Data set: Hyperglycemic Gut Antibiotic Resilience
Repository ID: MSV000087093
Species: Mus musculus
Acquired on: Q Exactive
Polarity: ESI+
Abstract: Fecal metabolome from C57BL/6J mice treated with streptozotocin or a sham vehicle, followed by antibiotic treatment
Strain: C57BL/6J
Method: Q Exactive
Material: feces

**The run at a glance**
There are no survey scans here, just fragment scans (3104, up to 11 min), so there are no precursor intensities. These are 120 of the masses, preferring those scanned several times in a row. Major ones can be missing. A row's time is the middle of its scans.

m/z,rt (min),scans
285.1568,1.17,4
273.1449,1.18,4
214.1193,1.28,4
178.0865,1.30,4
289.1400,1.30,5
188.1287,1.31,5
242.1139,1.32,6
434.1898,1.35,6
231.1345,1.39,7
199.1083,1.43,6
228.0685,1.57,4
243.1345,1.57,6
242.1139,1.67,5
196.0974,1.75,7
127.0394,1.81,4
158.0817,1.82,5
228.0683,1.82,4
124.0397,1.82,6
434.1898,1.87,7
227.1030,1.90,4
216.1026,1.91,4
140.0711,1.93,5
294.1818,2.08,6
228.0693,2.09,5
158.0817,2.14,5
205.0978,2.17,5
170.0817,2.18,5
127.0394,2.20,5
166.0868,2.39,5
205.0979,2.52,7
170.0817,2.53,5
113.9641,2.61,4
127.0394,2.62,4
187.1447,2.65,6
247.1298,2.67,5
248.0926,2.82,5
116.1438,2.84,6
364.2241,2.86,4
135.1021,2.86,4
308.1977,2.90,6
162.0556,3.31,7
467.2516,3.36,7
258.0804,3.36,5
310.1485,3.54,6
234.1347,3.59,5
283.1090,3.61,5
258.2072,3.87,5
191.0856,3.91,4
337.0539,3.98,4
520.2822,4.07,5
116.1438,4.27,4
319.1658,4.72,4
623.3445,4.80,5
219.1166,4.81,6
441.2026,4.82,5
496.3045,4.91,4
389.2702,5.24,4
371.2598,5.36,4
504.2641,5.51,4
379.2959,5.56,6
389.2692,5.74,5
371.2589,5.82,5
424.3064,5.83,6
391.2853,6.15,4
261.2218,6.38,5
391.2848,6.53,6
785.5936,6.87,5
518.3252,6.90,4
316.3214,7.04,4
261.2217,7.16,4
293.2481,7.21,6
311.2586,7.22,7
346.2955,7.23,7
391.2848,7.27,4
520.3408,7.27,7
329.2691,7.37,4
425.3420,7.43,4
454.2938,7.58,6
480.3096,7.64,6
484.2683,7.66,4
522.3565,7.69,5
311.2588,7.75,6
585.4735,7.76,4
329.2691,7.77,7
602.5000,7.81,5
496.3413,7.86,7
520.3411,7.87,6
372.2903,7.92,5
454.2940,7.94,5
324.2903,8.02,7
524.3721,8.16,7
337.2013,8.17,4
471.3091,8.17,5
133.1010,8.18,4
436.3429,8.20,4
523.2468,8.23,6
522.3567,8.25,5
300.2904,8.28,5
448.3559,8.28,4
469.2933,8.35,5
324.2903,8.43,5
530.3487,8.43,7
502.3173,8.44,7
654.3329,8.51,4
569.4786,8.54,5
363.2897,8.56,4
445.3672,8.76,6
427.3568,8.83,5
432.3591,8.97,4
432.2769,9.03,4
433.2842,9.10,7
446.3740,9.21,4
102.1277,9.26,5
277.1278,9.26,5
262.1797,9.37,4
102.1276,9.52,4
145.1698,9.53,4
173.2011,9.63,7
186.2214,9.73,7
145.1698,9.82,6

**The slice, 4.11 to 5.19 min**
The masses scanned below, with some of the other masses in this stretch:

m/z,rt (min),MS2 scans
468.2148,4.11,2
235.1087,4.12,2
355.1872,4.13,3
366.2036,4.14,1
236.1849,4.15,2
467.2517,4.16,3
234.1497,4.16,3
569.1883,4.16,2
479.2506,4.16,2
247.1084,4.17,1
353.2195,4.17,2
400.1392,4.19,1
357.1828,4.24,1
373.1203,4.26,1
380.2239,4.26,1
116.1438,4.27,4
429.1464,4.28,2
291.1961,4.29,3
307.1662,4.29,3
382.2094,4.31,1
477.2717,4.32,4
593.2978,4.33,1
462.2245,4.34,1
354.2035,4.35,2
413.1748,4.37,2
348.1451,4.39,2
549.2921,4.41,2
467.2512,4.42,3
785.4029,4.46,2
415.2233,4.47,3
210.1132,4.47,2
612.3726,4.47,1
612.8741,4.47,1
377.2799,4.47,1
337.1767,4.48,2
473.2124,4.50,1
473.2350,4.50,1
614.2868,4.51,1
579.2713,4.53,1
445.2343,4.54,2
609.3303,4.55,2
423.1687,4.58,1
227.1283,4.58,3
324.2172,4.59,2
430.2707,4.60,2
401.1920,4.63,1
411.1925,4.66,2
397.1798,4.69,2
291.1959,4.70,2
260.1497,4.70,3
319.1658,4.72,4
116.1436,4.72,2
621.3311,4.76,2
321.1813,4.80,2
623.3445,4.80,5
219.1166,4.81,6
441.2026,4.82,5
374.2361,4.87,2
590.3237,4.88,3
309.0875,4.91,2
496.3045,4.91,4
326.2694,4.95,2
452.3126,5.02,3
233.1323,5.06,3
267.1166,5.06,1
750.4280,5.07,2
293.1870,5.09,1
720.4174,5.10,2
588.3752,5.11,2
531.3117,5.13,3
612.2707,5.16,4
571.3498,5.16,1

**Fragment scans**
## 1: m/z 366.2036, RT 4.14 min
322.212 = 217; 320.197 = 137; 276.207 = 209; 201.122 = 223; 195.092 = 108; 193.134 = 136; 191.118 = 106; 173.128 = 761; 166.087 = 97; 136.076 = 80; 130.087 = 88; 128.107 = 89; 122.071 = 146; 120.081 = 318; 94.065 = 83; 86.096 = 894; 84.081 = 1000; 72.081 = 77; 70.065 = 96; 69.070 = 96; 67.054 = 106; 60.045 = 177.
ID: Losses from the precursor: CH2O2 to 320.197. C18H28N3O5+; most likely C18H27N3O5 as [M+H]+. No structure assigned. (p = 0.82).
Ranked candidates for C18H27N3O5 [M+H]+: Ser-Leu-Phe, CC(C)CC(NC(=O)C(N)CO)C(=O)NC(Cc1ccccc1)C(=O)O, p=0.22; Leu-Ser-Phe, CC(C)CC(N)C(=O)NC(CO)C(=O)NC(Cc1ccccc1)C(=O)O, p=0.21; Ser-Ile-Phe, CCC(C)C(NC(=O)C(N)CO)C(=O)NC(Cc1ccccc1)C(=O)O, p=0.07; Ile-Ser-Phe, CCC(C)C(N)C(=O)NC(CO)C(=O)NC(Cc1ccccc1)C(=O)O, p=0.04; not listed, p=0.46

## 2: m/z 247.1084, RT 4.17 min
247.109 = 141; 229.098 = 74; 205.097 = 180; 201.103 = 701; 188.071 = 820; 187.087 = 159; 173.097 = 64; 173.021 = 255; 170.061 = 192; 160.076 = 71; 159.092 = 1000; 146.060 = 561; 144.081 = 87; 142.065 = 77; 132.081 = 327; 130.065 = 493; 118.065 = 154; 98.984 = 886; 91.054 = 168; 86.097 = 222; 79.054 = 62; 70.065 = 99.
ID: Losses from the precursor: C2H2O to 205.097, CH2O2 to 201.103, C2H4O2 to 187.087, C5H7NO3 to 118.065. [M+H]+ of C13H14N2O3, probably N-Acetyltryptophan, CC(=O)NC(Cc1c[nH]c2ccccc12)C(=O)O. (p = 0.84). Class: Carboxylic acids and derivatives.
Ranked candidates for C13H14N2O3 [M+H]+: N-Acetyltryptophan, CC(=O)NC(Cc1c[nH]c2ccccc12)C(=O)O, p=0.84; not listed, p=0.16

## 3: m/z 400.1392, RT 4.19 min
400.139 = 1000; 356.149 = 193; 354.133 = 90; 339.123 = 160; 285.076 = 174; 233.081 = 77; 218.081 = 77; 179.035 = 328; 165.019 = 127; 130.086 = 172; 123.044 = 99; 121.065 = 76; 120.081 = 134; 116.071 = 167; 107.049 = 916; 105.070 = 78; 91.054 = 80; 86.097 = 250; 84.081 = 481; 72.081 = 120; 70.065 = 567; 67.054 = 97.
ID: Losses from the precursor: CO2 to 356.149. Tentative composition C21H22NO7+. (p = 0.78)

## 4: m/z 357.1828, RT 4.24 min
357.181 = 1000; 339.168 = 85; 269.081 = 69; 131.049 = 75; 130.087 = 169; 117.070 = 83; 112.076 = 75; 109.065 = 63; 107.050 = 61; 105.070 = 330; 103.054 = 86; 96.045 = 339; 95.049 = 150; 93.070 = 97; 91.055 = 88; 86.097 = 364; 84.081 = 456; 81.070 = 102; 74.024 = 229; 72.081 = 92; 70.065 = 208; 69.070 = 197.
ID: Fragments with one fitting formula: 105.070 C8H9+, 96.045 C5H6NO+, 86.097 C5H12N+, 84.081 C5H10N+, 74.024 C2H4NO2+. Tentative formulas, best first: C20H25N2O4+, score 0.13. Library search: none.

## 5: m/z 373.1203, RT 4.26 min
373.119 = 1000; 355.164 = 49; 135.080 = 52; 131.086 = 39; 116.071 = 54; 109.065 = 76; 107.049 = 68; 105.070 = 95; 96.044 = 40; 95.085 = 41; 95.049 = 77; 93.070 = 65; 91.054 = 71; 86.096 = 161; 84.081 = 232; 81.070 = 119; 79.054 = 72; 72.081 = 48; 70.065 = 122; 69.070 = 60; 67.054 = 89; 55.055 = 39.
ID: Fragments with one fitting formula: 105.070 C8H9+, 86.096 C5H12N+, 84.081 C5H10N+, 81.070 C6H9+, 70.065 C4H8N+. Formula: undetermined. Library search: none.

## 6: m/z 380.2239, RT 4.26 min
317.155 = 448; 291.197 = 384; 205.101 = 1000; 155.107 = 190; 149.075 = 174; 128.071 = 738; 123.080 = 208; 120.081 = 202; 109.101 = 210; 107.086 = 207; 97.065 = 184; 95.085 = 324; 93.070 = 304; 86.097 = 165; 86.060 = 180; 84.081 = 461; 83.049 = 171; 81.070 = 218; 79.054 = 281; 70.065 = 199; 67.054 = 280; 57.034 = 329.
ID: Fragments with one fitting formula: 128.071 C6H10NO2+, 95.085 C7H11+, 93.070 C7H9+, 84.081 C5H10N+, 57.034 C3H5O+. Tentative formulas, best first: C24H30NO3+, score 0.56. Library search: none.

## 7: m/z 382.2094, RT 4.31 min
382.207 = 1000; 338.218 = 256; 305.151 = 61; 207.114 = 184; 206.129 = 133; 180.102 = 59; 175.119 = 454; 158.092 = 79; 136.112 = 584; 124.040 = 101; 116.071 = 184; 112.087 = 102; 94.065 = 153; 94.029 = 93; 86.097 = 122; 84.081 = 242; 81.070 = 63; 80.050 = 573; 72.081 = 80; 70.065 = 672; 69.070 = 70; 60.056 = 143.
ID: Losses from the precursor: CO2 to 338.218. Fragments with one fitting formula: 136.112 C9H14N+, 116.071 C5H10NO2+, 84.081 C5H10N+, 80.050 C5H6N+, 70.065 C4H8N+. Tentative formulas, best first: C17H28N5O5+, score 0.26. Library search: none.

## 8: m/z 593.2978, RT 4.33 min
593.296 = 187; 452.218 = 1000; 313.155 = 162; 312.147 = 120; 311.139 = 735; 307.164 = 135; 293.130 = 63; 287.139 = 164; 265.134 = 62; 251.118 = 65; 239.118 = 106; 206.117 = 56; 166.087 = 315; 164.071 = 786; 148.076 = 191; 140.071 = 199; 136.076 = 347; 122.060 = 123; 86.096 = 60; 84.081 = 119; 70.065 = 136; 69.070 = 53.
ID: C32H41N4O7+; most likely C32H40N4O7 as [M+H]+. No structure assigned. (p = 0.84) Class: Tetrapyrroles and derivatives.

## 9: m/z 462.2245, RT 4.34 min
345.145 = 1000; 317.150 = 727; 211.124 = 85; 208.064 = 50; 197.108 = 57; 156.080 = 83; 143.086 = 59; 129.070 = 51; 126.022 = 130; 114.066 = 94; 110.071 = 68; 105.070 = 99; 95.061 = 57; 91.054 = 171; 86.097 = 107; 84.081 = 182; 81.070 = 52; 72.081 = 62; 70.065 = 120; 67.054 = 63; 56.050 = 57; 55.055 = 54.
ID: Tentative composition C21H33N3NaO7+. This ion alone may not settle the call. (p = 0.62)

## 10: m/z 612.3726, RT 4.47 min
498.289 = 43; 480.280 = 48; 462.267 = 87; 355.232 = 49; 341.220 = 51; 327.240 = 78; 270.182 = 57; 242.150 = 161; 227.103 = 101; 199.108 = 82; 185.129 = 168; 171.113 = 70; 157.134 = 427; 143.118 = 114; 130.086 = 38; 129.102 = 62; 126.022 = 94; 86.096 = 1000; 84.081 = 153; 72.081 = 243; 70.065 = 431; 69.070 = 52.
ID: Fragments with one fitting formula: 157.134 C8H17N2O+, 86.096 C5H12N+, 84.081 C5H10N+, 72.081 C4H10N+, 70.065 C4H8N+. Formula: undetermined. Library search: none.

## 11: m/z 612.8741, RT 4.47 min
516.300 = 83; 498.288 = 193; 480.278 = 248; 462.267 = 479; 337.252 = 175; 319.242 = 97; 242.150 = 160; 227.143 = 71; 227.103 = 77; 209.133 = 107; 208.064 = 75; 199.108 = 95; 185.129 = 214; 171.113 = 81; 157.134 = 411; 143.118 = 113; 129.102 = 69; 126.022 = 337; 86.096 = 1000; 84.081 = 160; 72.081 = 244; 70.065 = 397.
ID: Fragments with one fitting formula: 157.134 C8H17N2O+, 86.096 C5H12N+, 84.081 C5H10N+, 72.081 C4H10N+, 70.065 C4H8N+. Formula: undetermined. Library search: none.

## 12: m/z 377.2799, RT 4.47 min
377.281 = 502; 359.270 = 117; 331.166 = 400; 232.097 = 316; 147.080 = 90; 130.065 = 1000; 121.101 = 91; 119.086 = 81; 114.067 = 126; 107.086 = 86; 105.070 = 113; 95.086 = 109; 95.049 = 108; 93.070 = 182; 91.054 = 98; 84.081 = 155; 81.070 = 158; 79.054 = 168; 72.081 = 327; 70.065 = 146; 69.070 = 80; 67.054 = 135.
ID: Losses from the precursor: H2O to 359.270. Tentative composition C22H37N2O3+. This scan alone may not settle the call. (p = 0.69)

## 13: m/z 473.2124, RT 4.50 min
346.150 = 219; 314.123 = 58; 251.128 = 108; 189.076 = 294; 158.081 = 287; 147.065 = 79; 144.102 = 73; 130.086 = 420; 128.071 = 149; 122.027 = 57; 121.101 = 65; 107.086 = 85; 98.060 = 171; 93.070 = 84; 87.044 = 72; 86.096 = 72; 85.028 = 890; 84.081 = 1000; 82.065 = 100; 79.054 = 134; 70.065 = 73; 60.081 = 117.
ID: Fragments with one fitting formula: 158.081 C7H12NO3+, 130.086 C6H12NO2+, 98.060 C5H8NO+, 85.028 C4H5O2+, 84.081 C5H10N+. Tentative formulas, best first: C21H33N2O10+, score 0.16. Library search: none.

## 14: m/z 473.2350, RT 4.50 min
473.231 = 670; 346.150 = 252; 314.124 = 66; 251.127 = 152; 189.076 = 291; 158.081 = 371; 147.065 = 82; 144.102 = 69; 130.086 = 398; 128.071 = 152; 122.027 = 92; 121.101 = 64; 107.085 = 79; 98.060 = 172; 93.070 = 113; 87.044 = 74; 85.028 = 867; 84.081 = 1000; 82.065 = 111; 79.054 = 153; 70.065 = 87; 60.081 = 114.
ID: Tentative composition C22H37N2O7S+. This scan alone may not settle the call. (p = 0.63)

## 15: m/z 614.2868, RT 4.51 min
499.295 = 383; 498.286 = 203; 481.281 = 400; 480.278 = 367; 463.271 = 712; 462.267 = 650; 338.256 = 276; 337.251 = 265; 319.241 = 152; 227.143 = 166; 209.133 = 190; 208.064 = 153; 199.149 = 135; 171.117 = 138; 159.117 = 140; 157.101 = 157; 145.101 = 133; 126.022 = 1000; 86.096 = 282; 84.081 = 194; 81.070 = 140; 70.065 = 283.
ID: [M+NH4]+ of C26H45NO10S2; a weak lead is 3-Sulfocholyltaurine, CC(CCC(=O)NCCS(=O)(=O)O)C1CCC2C3C(O)CC4CC(OS(=O)(=O)O)CCC4(C)C3CC(O)C12C or something close to it. (p = 0.52) Class: Steroids and steroid derivatives. What was isolated is the M+1 isotope of that ion.

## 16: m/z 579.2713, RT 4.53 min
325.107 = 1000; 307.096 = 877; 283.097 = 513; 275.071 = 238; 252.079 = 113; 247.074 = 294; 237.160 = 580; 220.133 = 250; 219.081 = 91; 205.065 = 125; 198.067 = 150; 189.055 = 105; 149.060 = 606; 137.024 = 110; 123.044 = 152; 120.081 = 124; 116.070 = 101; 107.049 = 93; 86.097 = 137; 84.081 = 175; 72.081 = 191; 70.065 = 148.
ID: Tentative composition C32H39N2O8+. (p = 0.53)

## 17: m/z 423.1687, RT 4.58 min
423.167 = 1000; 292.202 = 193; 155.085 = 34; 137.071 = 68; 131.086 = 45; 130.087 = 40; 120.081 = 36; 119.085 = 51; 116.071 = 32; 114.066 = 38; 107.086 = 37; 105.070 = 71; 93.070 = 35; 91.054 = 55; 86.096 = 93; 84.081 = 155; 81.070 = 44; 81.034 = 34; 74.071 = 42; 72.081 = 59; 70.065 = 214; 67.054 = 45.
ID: Tentative composition C22H28KN2O4+. This ion alone may not settle the call. (p = 0.67)

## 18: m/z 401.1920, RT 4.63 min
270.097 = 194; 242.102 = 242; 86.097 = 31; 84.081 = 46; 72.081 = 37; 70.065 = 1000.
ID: Fragments with one fitting formula: 70.065 C4H8N+. Tentative formulas, best first: C18H29N2O8+, score 0.66. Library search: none.

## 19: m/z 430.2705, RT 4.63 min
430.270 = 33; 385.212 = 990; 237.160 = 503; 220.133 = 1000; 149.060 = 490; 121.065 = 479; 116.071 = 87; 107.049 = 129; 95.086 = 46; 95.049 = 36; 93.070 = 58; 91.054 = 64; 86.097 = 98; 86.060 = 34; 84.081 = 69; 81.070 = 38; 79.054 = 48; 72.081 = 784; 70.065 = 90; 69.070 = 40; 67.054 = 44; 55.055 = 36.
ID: Losses from the precursor: C2H7N to 385.212. Fragments with one fitting formula: 121.065 C8H9O+, 107.049 C7H7O+, 86.097 C5H12N+, 72.081 C4H10N+, 70.065 C4H8N+. Tentative formulas, best first: C24H36N3O4+, score 0.56. If right, neutral C24H35N3O4, [M+H]+. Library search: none.

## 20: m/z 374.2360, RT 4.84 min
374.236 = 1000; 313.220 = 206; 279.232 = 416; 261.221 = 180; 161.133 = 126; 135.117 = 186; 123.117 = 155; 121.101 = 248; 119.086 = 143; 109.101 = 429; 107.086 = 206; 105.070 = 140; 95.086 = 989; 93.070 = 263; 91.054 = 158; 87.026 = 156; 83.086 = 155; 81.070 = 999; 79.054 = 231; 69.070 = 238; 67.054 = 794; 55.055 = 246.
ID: Fragments with one fitting formula: 109.101 C8H13+, 95.086 C7H11+, 93.070 C7H9+, 81.070 C6H9+, 67.054 C5H7+. Tentative formulas, best first: C19H36NO4S+, score 0.84. If right, neutral C19H35NO4S, [M+H]+. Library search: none.

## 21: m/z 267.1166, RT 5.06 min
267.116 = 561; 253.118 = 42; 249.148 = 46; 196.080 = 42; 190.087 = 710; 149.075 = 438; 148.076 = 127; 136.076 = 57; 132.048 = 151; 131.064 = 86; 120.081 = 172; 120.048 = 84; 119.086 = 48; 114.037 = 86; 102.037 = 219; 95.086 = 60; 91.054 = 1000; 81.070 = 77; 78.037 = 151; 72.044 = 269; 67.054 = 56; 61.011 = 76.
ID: Tentatively 3-[(2-phenylacetyl)amino]-N-(2-sulfanylethyl)propanamide, O=C(CCNC(=O)Cc1ccccc1)NCCS (C13H18N2O2S, [M+H]+). (p = 0.63).
Ranked candidates for C13H18N2O2S [M+H]+: 3-[(2-phenylacetyl)amino]-N-(2-sulfanylethyl)propanamide, O=C(CCNC(=O)Cc1ccccc1)NCCS, p=0.63; not listed, p=0.37

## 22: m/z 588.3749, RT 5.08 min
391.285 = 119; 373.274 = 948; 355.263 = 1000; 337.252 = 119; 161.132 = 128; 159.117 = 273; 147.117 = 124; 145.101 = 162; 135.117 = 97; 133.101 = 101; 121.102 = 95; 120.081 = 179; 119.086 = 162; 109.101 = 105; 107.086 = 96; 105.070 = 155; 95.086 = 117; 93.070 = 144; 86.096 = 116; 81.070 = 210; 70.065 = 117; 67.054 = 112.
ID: The ion is C30H54NO10+. (p = 0.99) Class: Steroids and steroid derivatives.

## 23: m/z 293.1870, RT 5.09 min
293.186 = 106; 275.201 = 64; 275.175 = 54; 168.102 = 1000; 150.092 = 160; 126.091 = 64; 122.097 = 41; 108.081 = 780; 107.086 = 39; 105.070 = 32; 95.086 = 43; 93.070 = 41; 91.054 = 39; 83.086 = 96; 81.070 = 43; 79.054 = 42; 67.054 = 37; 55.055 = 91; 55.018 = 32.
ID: The ion is C16H25N2O3+. This scan alone may not settle the call. (p = 0.94)

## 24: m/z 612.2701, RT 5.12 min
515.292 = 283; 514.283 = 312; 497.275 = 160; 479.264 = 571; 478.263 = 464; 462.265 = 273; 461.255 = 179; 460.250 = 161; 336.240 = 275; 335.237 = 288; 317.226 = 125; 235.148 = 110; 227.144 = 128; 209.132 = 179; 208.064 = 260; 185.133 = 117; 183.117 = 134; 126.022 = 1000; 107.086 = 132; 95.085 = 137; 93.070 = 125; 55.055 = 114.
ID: C26H47N2O10S2+; most likely C26H43NO10S2 as [M+NH4]+. No structure assigned. What was isolated is the M+1 isotope of that ion. (p = 0.75)

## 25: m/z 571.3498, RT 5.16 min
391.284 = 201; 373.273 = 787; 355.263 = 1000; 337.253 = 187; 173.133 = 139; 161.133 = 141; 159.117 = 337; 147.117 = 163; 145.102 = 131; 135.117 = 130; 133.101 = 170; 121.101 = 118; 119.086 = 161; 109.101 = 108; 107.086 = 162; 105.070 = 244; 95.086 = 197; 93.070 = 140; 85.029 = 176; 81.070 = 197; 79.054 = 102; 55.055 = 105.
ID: Losses from the precursor: C6H12O6 to 391.284. C30H51O10+; most likely C30H50O10 as [M+H]+. No structure assigned. (p = 0.95). Class: Steroids and steroid derivatives.
Ranked candidates for C30H50O10 [M+H]+: CC(CCC(=O)O)C1CCC2C3C(O)C(O)C4CC(OC5OC(CO)C(O)C(O)C5O)CCC4(C)C3CCC12C, p=0.10; CC(CCC(=O)O)C1CCC2C3C(O)C(OC4OC(CO)C(O)C(O)C4O)C4CC(O)CCC4(C)C3CCC12C (in silico), p=0.06; not listed, p=0.84

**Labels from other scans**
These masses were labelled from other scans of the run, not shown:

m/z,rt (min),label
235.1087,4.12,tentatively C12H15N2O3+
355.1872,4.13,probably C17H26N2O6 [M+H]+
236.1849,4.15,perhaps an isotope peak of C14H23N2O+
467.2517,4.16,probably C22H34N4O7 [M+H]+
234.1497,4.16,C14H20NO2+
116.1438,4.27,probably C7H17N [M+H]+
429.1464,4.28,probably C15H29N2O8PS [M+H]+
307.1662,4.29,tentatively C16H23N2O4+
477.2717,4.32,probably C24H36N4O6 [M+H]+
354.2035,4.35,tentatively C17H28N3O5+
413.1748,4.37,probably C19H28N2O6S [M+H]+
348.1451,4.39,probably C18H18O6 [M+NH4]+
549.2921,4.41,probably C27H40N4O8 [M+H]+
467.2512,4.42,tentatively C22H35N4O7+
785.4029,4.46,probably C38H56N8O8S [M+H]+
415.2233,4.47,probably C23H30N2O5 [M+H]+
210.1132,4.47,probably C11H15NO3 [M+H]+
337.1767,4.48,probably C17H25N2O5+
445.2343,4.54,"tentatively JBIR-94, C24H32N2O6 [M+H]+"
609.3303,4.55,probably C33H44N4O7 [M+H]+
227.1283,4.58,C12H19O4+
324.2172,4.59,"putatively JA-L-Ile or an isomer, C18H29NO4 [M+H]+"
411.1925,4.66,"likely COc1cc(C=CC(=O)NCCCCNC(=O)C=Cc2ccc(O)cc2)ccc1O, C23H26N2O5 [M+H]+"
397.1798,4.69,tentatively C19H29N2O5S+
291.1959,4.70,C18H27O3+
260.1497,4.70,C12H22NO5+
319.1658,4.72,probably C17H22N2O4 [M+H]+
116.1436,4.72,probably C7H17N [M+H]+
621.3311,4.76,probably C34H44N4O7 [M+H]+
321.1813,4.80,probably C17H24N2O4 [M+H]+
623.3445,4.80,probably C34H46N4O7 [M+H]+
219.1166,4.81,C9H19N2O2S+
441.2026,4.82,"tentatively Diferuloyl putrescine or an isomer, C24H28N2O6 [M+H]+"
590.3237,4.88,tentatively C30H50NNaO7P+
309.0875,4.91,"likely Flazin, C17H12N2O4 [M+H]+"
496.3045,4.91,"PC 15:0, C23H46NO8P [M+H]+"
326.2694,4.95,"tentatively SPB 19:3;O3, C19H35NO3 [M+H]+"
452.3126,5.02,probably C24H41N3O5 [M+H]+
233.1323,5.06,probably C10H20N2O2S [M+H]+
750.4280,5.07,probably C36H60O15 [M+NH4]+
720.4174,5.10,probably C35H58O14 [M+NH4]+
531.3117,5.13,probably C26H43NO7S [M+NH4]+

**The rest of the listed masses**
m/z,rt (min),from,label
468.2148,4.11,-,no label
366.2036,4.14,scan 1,probably C18H27N3O5 [M+H]+
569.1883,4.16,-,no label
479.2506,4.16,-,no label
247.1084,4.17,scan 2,"likely N-Acetyltryptophan, C13H14N2O3 [M+H]+"
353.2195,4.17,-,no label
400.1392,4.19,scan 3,tentatively C21H22NO7+
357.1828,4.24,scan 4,no label
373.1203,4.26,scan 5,no label
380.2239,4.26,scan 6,no label
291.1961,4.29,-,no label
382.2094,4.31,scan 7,no label
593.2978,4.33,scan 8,probably C32H40N4O7 [M+H]+
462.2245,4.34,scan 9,tentatively C21H33N3NaO7+
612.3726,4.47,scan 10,no label
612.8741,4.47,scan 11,no label
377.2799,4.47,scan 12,tentatively C22H37N2O3+
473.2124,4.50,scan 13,no label
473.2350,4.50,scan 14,tentatively C22H37N2O7S+
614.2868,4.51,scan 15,perhaps an isotope peak of C26H49N2O10S2+
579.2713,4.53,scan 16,tentatively C32H39N2O8+
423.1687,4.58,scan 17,tentatively C22H28KN2O4+
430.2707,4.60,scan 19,no label
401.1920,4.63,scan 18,no label
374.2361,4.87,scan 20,no label
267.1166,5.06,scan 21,"tentatively 3-[(2-phenylacetyl)amino]-N-(2-sulfanylethyl)propanamide, C13H18N2O2S [M+H]+"
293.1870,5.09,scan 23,probably C16H25N2O3+
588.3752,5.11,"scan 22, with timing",probably [M+NH4]+ of the molecule that gives 571.3498 (C30H50O10)
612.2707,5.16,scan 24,perhaps an isotope peak of C26H47N2O10S2+
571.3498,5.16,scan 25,probably C30H50O10 [M+H]+

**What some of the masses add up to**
- At 5.16 min, 2 masses probably come from one molecule, C30H50O10: 571.3498 [M+H]+ and 588.3752 [M+NH4]+.